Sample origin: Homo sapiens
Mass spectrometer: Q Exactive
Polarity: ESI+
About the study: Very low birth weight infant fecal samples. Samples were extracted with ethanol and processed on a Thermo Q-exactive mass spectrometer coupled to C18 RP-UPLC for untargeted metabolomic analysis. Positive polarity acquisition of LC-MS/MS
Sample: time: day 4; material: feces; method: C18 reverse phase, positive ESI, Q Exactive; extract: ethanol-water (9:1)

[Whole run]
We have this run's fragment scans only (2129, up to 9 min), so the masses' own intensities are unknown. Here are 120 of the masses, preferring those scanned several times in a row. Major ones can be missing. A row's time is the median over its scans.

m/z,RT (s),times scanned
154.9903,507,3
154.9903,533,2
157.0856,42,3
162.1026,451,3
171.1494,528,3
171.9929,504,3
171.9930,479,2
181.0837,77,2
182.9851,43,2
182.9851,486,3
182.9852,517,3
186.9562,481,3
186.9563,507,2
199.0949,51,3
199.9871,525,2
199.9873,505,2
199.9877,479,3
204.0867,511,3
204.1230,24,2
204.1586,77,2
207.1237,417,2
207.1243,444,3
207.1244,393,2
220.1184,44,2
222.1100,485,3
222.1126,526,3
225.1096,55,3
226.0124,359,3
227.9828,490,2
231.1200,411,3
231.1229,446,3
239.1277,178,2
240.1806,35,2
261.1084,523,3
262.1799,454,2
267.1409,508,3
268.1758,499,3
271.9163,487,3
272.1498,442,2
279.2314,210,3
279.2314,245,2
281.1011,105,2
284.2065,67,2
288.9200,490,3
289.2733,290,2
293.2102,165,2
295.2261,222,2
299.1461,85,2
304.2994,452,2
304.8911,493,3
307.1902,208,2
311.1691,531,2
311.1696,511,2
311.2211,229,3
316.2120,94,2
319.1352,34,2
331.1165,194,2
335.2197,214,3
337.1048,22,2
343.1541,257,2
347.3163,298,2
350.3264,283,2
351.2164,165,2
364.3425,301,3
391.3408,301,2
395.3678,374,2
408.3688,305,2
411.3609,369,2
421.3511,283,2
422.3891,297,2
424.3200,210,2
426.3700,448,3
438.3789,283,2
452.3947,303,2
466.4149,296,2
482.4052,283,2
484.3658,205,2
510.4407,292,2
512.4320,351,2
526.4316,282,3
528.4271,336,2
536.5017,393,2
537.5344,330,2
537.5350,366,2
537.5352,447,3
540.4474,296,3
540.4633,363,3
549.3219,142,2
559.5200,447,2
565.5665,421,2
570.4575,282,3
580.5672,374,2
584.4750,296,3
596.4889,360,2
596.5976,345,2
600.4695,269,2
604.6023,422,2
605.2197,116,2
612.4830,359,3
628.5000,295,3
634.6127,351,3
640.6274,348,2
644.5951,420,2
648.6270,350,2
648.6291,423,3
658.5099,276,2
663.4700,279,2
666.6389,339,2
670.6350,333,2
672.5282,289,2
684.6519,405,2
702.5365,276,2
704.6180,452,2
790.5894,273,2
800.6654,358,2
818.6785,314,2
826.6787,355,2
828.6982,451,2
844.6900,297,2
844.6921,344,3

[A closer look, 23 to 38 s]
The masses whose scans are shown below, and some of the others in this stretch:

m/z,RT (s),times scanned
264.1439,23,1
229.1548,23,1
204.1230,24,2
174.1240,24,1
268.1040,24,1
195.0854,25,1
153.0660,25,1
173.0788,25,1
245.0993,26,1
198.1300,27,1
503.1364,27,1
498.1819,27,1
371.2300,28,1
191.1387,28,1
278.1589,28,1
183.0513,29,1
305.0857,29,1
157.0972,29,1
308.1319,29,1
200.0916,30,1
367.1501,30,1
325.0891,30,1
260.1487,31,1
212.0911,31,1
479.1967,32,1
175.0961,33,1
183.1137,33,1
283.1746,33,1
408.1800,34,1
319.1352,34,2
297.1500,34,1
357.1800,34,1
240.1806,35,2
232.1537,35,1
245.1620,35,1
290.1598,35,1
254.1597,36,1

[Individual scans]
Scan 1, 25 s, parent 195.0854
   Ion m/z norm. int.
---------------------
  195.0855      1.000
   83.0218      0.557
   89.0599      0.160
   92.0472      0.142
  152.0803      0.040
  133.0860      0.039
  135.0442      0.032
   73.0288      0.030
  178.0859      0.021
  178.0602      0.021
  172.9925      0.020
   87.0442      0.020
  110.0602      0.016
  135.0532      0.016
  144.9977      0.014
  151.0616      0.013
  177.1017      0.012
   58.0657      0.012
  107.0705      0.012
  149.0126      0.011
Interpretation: Ion C6H12N4NaO2+, likely [M+Na]+ of C6H12N4O2; structure open. Estimated probability 0.96.
Peak assignments:
  m/z 73.0288 C3H5O2+
  m/z 89.0599 C4H9O2+
  m/z 92.0472 C4H7NNa+
  m/z 152.0803 C5H11N3NaO+ (HNCO lost)
  m/z 195.0855 precursor
Candidates for C6H12N4O2 [M+Na]+, with the chance of each:
  1-(carbamoylamino)but-1-enylurea, CCC=C(NC(N)=O)NC(N)=O: 15%
  NC(=O)NC1CCCN1C(N)=O (in silico): 13%
  Crotonylidene diurea, CC1CC(NC(N)=O)NC(=O)N1: 5%
  [1-(carbamoylamino)cyclobutyl]urea, NC(=O)NC1(NC(N)=O)CCC1: 5%
  other: 62%

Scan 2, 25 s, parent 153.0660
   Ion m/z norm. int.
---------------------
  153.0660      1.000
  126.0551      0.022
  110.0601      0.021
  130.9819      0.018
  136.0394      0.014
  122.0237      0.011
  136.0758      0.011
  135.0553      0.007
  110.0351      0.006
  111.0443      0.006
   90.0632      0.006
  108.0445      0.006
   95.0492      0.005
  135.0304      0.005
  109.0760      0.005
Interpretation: Likely N1-Methyl-2-pyridone-5-carboxamide, Cn1cc(C(N)=O)ccc1=O (C7H8N2O2, [M+H]+). Estimated probability 0.71.
Peak assignments:
  m/z 95.0492 C6H7O+ (CH2N2O lost)
  m/z 108.0445 C6H6NO+ (CH3NO lost)
  m/z 109.0760 C6H9N2+ (CO2 lost)
  m/z 110.0601 C6H8NO+ (HNCO lost)
  m/z 111.0443 C6H7O2+ (CH2N2 lost)
  m/z 122.0237 C6H4NO2+ (CH5N lost)
  m/z 126.0551 C6H8NO2+ (HCN lost)
  m/z 135.0304 C7H5NO2+•
  m/z 135.0553 C7H7N2O+ (H2O lost)
  m/z 136.0394 C7H6NO2+ (NH3 lost)
  m/z 153.0660 precursor
Candidates for C7H8N2O2 [M+H]+, with the chance of each:
  N1-Methyl-2-pyridone-5-carboxamide, Cn1cc(C(N)=O)ccc1=O: 71%
  other: 29%

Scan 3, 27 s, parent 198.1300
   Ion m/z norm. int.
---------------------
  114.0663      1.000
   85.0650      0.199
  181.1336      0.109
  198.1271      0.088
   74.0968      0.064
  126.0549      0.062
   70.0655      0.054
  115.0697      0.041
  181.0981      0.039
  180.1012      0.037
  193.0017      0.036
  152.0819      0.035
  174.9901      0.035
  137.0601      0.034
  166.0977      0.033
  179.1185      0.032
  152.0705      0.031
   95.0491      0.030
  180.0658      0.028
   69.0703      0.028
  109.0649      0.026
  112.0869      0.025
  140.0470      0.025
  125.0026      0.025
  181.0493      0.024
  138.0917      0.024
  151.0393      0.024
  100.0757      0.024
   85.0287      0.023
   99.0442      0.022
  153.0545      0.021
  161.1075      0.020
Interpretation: Low-mass fragments fit 74.0968 C4H12N+, 70.0655 C4H8N+.

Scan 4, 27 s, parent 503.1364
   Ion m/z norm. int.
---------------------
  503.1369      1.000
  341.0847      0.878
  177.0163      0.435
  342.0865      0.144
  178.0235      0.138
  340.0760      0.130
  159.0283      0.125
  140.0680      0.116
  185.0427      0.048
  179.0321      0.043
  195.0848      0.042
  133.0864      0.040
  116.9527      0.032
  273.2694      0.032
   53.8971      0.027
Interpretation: Ion C19H28NaO14+, likely [M+Na]+ of C19H28O14; structure open. Estimated probability 0.97.
Peak assignments:
  m/z 133.0864 C6H13O3+
  m/z 159.0283 C6H7O5+
  m/z 177.0163 C7H6NaO4+
  m/z 178.0235 C7H7NaO4+•
  m/z 179.0321 C7H8NaO4+
  m/z 185.0427 C6H10NaO5+
  m/z 340.0760 C13H17NaO9+•
  m/z 341.0847 C13H18NaO9+
  m/z 503.1369 precursor
Candidates for C19H28O14 [M+Na]+, with the chance of each:
  COc1cc(O)cc(OC2OC(CO)C(O)C(O)C2O)c1OC1OC(CO)C(O)C(O)C1O (in silico): 11%
  COc1c(OC2OC(CO)C(O)C(O)C2O)ccc(OC2OC(CO)C(O)C(O)C2O)c1O (in silico): 4%
  COc1cc(OC2OC(CO)C(O)C(O)C2O)cc(O)c1OC1OC(CO)C(O)C(O)C1O (in silico): 4%
  other: 81%

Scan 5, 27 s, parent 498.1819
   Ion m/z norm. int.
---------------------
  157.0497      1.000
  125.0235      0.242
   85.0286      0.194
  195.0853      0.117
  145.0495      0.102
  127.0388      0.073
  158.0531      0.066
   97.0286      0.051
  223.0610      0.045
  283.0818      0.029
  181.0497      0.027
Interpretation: Appears at about the same time as scan 4, and together they fit one molecule, C19H28O14, as [M+Na]+ there and [M+NH4]+ here. The ion is then C19H32NO14+.
Peak assignments:
  m/z 85.0286 C4H5O2+
  m/z 97.0286 C5H5O2+
  m/z 127.0388 C6H7O3+
  m/z 145.0495 C6H9O4+
  m/z 157.0497 C7H9O4+
  m/z 181.0497 C9H9O4+
  m/z 223.0610 C11H11O5+

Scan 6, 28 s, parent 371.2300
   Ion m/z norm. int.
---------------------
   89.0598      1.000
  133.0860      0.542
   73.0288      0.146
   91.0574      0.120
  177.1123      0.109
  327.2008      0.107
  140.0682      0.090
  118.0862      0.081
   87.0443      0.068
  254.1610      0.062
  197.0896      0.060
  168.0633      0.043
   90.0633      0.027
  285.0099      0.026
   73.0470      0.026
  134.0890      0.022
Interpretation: [M+H]+ of C16H34O9; best candidate, uncertain: Octaethylene glycol, OCCOCCOCCOCCOCCOCCOCCOCCO. Estimated probability 0.64.
Peak assignments:
  m/z 73.0288 C3H5O2+
  m/z 87.0443 C4H7O2+
  m/z 89.0598 C4H9O2+
  m/z 133.0860 C6H13O3+
  m/z 177.1123 C8H17O4+
  m/z 327.2008 C14H31O8+ (C2H4O lost)
Candidates for C16H34O9 [M+H]+, with the chance of each:
  Octaethylene glycol, OCCOCCOCCOCCOCCOCCOCCOCCO: 64%
  other: 36%

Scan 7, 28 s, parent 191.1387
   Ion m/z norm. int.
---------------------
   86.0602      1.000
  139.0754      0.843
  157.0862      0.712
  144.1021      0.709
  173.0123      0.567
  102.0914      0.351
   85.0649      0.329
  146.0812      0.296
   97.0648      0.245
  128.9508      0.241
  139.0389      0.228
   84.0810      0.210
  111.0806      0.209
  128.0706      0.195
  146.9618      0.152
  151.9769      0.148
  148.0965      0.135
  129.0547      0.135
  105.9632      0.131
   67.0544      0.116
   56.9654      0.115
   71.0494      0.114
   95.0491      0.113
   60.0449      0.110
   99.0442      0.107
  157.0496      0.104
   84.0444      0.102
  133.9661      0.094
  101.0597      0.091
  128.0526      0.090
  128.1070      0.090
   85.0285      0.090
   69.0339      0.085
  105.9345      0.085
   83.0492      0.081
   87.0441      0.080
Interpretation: Ion C8H19N2O3+, likely [M+NH4]+ of C8H15NO3; structure open. Estimated probability 0.94.
Peak assignments:
  m/z 60.0449 C2H6NO+
  m/z 67.0544 C5H7+
  m/z 69.0339 C4H5O+
  m/z 71.0494 C4H7O+
  m/z 83.0492 C5H7O+
  m/z 84.0444 C4H6NO+
  m/z 84.0810 C5H10N+
  m/z 85.0285 C4H5O2+
  m/z 85.0649 C5H9O+
  m/z 86.0602 C4H8NO+
  m/z 87.0441 C4H7O2+
  m/z 95.0491 C6H7O+
  m/z 97.0648 C6H9O+
  m/z 99.0442 C5H7O2+
  m/z 101.0597 C5H9O2+ (C3H10N2O lost)
  m/z 102.0914 C5H12NO+ (C3H7NO2 lost)
  m/z 111.0806 C7H11O+
  m/z 128.0706 C6H10NO2+
  m/z 128.1070 C7H14NO+ (CH5NO2 lost)
  m/z 144.1021 C7H14NO2+ (CH5NO lost)
  m/z 146.0812 C6H12NO3+ (C2H7N lost)
  m/z 148.0965 C6H14NO3+ (C2H5N lost)

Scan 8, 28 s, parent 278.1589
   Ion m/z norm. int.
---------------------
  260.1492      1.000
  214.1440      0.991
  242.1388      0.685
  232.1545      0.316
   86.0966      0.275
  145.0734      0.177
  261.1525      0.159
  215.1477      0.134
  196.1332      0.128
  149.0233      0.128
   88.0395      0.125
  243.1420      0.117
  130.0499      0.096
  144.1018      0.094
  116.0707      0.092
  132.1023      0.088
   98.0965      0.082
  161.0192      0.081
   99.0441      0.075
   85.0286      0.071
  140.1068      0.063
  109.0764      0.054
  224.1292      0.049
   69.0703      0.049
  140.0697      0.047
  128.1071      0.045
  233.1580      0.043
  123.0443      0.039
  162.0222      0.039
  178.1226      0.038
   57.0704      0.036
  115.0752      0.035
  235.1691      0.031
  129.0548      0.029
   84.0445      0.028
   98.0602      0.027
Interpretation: Ion C12H24NO6+, likely [M+H]+ of C12H23NO6; structure open. Estimated probability 0.96.
Peak assignments:
  m/z 69.0703 C5H9+
  m/z 85.0286 C4H5O2+
  m/z 86.0966 C5H12N+
  m/z 88.0395 C3H6NO2+
  m/z 98.0965 C6H12N+
  m/z 99.0441 C5H7O2+
  m/z 116.0707 C5H10NO2+
  m/z 128.1071 C7H14NO+
  m/z 130.0499 C5H8NO3+
  m/z 132.1023 C6H14NO2+
  m/z 140.0697 C7H10NO2+
  m/z 140.1068 C8H14NO+
  m/z 144.1018 C7H14NO2+
  m/z 149.0233 C8H5O3+
  m/z 196.1332 C11H18NO2+
  m/z 214.1440 C11H20NO3+ (CH2O2 + H2O lost)
  m/z 224.1292 C12H18NO3+ (3 H2O lost)
  m/z 232.1545 C11H22NO4+ (CH2O2 lost)
  m/z 242.1388 C12H20NO4+ (2 H2O lost)
  m/z 260.1492 C12H22NO5+ (H2O lost)

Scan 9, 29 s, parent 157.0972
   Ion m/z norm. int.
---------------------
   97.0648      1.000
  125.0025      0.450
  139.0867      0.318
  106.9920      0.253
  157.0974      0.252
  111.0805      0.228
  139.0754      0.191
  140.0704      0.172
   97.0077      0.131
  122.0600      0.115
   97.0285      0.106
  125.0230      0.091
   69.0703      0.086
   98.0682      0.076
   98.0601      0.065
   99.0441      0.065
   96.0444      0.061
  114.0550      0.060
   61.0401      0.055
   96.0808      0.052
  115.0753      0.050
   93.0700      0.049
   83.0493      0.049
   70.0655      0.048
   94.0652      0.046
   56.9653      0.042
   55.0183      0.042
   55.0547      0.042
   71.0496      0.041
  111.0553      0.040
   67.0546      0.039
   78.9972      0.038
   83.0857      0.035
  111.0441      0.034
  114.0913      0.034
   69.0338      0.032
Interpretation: Ion formula C7H13N2O2+; adduct and structure open. Estimated probability 0.98.
Peak assignments:
  m/z 55.0183 C3H3O+
  m/z 55.0547 C4H7+
  m/z 69.0703 C5H9+ (C2H4N2O2 lost)
  m/z 70.0655 C4H8N+ (C3H5NO2 lost)
  m/z 71.0496 C4H7O+ (C3H6N2O lost)
  m/z 83.0493 C5H7O+ (C2H6N2O lost)
  m/z 94.0652 C6H8N+ (CH5NO2 lost)
  m/z 96.0444 C5H6NO+ (C2H7NO lost)
  m/z 96.0808 C6H10N+ (CH3NO2 lost)
  m/z 97.0285 C5H5O2+ (C2H8N2 lost)
  m/z 97.0648 C6H9O+ (CH4N2O lost)
  m/z 98.0601 C5H8NO+ (C2H5NO lost)
  m/z 99.0441 C5H7O2+ (C2H6N2 lost)
  m/z 114.0550 C5H8NO2+ (C2H5N lost)
  m/z 115.0753 C6H11O2+ (CH2N2 lost)
  m/z 122.0600 C7H8NO+ (H2O + NH3 lost)
  m/z 139.0867 C7H11N2O+ (H2O lost)
  m/z 140.0704 C7H10NO2+ (NH3 lost)
  m/z 157.0974 precursor
Candidates for C7H12N2O2 [M+H]+, with the chance of each:
  N-[2-(hydroxyimino)-6-methylcyclohexylidene]hydroxylamine, CC1CCCC(=NO)C1=NO: 14%
  ectylurea, CC=C(CC)C(=O)NC(N)=O: 14%
  N-(2-hydroxyimino-4-methylcyclohexylidene)hydroxylamine, CC1CCC(=NO)C(=NO)C1: 10%
  other: 62%

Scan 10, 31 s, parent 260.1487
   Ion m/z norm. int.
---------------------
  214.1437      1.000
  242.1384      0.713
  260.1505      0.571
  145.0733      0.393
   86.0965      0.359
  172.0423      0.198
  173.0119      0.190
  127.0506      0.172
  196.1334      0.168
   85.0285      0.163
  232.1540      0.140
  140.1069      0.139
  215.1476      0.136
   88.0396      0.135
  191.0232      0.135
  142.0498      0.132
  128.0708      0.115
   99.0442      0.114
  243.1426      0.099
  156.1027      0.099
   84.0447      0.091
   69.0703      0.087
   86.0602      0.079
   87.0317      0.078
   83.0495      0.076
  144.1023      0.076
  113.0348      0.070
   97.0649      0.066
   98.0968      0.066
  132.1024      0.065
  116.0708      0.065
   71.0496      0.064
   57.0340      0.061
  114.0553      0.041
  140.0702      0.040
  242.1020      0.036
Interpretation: Comes out with scan 8, and the two masses fit one molecule, C12H23NO6, as [M+H]+ there and [M+H-H2O]+ here. That would make the ion C12H22NO5+.
Peak assignments:
  m/z 57.0340 C3H5O+
  m/z 69.0703 C5H9+
  m/z 71.0496 C4H7O+
  m/z 83.0495 C5H7O+
  m/z 84.0447 C4H6NO+
  m/z 85.0285 C4H5O2+
  m/z 86.0602 C4H8NO+
  m/z 86.0965 C5H12N+
  m/z 88.0396 C3H6NO2+
  m/z 97.0649 C6H9O+
  m/z 98.0968 C6H12N+
  m/z 99.0442 C5H7O2+
  m/z 114.0553 C5H8NO2+
  m/z 116.0708 C5H10NO2+
  m/z 128.0708 C6H10NO2+
  m/z 132.1024 C6H14NO2+
  m/z 140.0702 C7H10NO2+
  m/z 140.1069 C8H14NO+
  m/z 142.0498 C6H8NO3+
  m/z 144.1023 C7H14NO2+
  m/z 156.1027 C8H14NO2+
  m/z 196.1334 C11H18NO2+ (CH2O2 + H2O lost)
  m/z 214.1437 C11H20NO3+ (CH2O2 lost)
  m/z 232.1540 C11H22NO4+ (CO lost)
  m/z 242.1384 C12H20NO4+ (H2O lost)
  m/z 260.1505 precursor

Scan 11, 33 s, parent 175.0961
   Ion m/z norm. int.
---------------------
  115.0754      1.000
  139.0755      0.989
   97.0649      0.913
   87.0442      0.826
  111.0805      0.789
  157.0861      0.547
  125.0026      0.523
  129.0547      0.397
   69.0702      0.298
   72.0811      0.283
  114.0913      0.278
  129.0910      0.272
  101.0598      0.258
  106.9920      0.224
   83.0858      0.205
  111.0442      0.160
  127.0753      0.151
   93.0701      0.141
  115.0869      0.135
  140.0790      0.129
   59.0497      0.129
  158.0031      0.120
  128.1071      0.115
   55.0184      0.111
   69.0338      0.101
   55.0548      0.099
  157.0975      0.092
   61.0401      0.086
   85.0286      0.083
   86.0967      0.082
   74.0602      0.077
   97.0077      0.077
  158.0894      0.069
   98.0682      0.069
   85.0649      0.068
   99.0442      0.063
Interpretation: Ion C8H15O4+, likely [M+H]+ of C8H14O4; structure open. Estimated probability 0.86.
Peak assignments:
  m/z 55.0184 C3H3O+
  m/z 55.0548 C4H7+
  m/z 59.0497 C3H7O+
  m/z 69.0338 C4H5O+
  m/z 69.0702 C5H9+
  m/z 83.0858 C6H11+ (C2H4O4 lost)
  m/z 85.0286 C4H5O2+ (C4H10O2 lost)
  m/z 85.0649 C5H9O+ (C3H6O3 lost)
  m/z 87.0442 C4H7O2+ (C4H8O2 lost)
  m/z 93.0701 C7H9+
  m/z 97.0649 C6H9O+ (C2H6O3 lost)
  m/z 99.0442 C5H7O2+ (C3H8O2 lost)
  m/z 101.0598 C5H9O2+ (C3H6O2 lost)
  m/z 111.0442 C6H7O2+
  m/z 111.0805 C7H11O+ (CH2O2 + H2O lost)
  m/z 115.0754 C6H11O2+ (C2H4O2 lost)
  m/z 127.0753 C7H11O2+ (CH4O2 lost)
  m/z 129.0547 C6H9O3+ (C2H6O lost)
  m/z 129.0910 C7H13O2+ (CH2O2 lost)
  m/z 139.0755 C8H11O2+ (2 H2O lost)
  m/z 157.0861 C8H13O3+ (H2O lost)

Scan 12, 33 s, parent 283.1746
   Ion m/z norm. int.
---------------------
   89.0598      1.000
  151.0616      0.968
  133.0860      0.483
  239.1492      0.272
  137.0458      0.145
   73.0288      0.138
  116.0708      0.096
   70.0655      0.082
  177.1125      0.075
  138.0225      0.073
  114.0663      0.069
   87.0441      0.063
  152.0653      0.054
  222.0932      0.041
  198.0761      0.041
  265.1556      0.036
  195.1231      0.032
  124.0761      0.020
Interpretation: [M+H]+ of C12H26O7; best candidate, uncertain: Hexaethylene glycol, OCCOCCOCCOCCOCCOCCO. A better scan would help confirm this. Estimated probability 0.53.
Peak assignments:
  m/z 73.0288 C3H5O2+
  m/z 87.0441 C4H7O2+
  m/z 89.0598 C4H9O2+
  m/z 133.0860 C6H13O3+
  m/z 177.1125 C8H17O4+
  m/z 239.1492 C10H23O6+ (C2H4O lost)
Candidates for C12H26O7 [M+H]+, with the chance of each:
  Hexaethylene glycol, OCCOCCOCCOCCOCCOCCO: 53%
  other: 47%

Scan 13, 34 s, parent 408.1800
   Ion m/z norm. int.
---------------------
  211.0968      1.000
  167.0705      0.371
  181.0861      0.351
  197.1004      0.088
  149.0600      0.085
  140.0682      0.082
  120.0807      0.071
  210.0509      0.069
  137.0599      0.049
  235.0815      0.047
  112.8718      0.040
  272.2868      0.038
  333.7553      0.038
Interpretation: Low-mass fragments fit 120.0807 C8H10N+. Ranked ion formulas (unconfirmed): C16H30N3O7S+, score 0.15.

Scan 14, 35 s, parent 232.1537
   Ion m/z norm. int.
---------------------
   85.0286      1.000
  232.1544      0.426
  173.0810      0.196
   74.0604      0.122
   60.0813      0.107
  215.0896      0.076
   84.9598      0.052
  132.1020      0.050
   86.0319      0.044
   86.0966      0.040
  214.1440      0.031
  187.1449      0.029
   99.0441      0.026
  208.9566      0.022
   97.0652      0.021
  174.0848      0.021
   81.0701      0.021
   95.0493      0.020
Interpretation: Level 3: CAR 4:0 | C11H21NO4 | [M+H]+.
Peak assignments:
  m/z 60.0813 C3H10N+
  m/z 74.0604 C3H8NO+
  m/z 85.0286 C4H5O2+
  m/z 86.0966 C5H12N+
  m/z 132.1020 C6H14NO2+
  m/z 173.0810 C8H13O4+ (C3H9N lost)
  m/z 232.1544 precursor

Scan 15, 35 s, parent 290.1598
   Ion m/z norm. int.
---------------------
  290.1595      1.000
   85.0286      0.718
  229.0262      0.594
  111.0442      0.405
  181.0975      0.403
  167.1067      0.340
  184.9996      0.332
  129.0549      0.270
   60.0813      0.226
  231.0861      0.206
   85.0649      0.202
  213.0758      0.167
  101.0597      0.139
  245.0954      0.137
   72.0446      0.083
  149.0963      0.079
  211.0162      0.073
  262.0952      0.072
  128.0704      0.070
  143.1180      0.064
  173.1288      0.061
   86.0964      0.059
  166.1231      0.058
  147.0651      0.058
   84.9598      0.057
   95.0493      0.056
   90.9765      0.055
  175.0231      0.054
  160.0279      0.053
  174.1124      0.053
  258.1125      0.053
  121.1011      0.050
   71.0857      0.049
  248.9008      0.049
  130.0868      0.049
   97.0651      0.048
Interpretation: Lipid: CAR 6:1;O2 (C13H23NO6, [M+H]+).
Peak assignments:
  m/z 60.0813 C3H10N+
  m/z 71.0857 C5H11+
  m/z 72.0446 C3H6NO+
  m/z 85.0286 C4H5O2+
  m/z 85.0649 C5H9O+
  m/z 86.0964 C5H12N+
  m/z 95.0493 C6H7O+
  m/z 97.0651 C6H9O+
  m/z 101.0597 C5H9O2+
  m/z 111.0442 C6H7O2+
  m/z 121.1011 C9H13+
  m/z 128.0704 C6H10NO2+
  m/z 129.0549 C6H9O3+
  m/z 130.0868 C6H12NO2+
  m/z 147.0651 C6H11O4+
  m/z 149.0963 C10H13O+
  m/z 166.1231 C10H16NO+
  m/z 167.1067 C10H15O2+
  m/z 174.1124 C8H16NO3+
  m/z 175.0231 C6H7O6+
  m/z 213.0758 C10H13O5+
  m/z 231.0861 C10H15O6+ (C3H9N lost)
  m/z 290.1595 precursor

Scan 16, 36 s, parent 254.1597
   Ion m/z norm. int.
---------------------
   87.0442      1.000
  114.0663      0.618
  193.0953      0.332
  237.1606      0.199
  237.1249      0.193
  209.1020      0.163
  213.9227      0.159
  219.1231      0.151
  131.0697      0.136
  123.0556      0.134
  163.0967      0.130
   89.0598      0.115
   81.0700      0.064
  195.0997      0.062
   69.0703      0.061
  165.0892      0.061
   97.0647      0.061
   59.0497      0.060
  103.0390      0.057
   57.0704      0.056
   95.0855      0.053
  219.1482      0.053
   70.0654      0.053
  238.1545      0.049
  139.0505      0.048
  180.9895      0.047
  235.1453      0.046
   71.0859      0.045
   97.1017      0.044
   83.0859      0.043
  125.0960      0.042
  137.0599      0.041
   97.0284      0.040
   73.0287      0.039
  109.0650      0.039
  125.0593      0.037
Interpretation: Ion formula C10H24NO6+; adduct and structure open. Estimated probability 0.97.
Peak assignments:
  m/z 57.0704 C4H9+
  m/z 59.0497 C3H7O+
  m/z 69.0703 C5H9+
  m/z 71.0859 C5H11+
  m/z 81.0700 C6H9+
  m/z 83.0859 C6H11+
  m/z 87.0442 C4H7O2+
  m/z 89.0598 C4H9O2+
  m/z 95.0855 C7H11+
  m/z 97.0647 C6H9O+
  m/z 97.1017 C7H13+
  m/z 103.0390 C4H7O3+
  m/z 125.0960 C8H13O+
  m/z 131.0697 C6H11O3+
  m/z 137.0599 C8H9O2+
  m/z 163.0967 C7H15O4+ (C3H9NO2 lost)
  m/z 209.1020 C8H17O6+ (C2H7N lost)
  m/z 219.1231 C10H19O5+ (H2O + NH3 lost)

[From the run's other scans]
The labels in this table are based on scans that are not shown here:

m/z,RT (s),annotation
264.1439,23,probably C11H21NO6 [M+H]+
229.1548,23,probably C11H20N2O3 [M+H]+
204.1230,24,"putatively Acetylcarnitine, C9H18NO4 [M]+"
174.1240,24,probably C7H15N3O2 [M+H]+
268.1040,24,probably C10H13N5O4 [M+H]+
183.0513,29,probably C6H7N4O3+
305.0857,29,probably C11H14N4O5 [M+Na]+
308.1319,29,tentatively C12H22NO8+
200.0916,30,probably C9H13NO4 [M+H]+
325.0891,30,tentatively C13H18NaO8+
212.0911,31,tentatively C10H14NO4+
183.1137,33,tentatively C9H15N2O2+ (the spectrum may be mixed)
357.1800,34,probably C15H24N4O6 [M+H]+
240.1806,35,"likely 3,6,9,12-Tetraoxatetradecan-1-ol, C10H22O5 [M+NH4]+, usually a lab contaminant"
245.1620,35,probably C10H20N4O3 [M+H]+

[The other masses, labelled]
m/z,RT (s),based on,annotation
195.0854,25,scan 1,probably C6H12N4O2 [M+Na]+
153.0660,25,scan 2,"likely N1-Methyl-2-pyridone-5-carboxamide, C7H8N2O2 [M+H]+"
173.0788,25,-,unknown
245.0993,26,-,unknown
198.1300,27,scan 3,unknown
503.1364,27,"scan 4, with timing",probably [M+Na]+ of the molecule that gives 498.1819 (C19H28O14)
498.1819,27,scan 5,probably C19H28O14 [M+NH4]+
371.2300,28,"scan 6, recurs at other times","tentatively Octaethylene glycol, C16H34O9 [M+H]+, usually a lab contaminant (perhaps background, or a peak's tail)"
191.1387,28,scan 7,probably C8H15NO3 [M+NH4]+
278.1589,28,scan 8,probably C12H23NO6 [M+H]+
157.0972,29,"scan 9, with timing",probably [M+H-NH3]+ of the molecule that gives 174.1240 (C7H15N3O2)
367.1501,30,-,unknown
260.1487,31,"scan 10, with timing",probably [M+H-H2O]+ of the molecule that gives 278.1589 (C12H23NO6)
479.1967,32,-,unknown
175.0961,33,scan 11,probably C8H14O4 [M+H]+
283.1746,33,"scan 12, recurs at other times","tentatively Hexaethylene glycol, C12H26O7 [M+H]+, usually a lab contaminant (perhaps background, or a peak's tail)"
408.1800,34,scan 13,unknown
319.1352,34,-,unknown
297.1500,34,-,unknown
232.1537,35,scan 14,"CAR 4:0, C11H21NO4 [M+H]+"
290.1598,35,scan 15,"CAR 6:1;O2, C13H23NO6 [M+H]+"
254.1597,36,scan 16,C10H24NO6+

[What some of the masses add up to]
- At 24 s, 2 masses probably come from one molecule, C7H15N3O2: 174.1240 [M+H]+ and 157.0972 [M+H-NH3]+.
- At 27 s, 2 masses probably come from one molecule, C19H28O14: 498.1819 [M+NH4]+ and 503.1364 [M+Na]+.
- At 28 s, 2 masses probably come from one molecule, C12H23NO6: 278.1589 [M+H]+ and 260.1487 [M+H-H2O]+.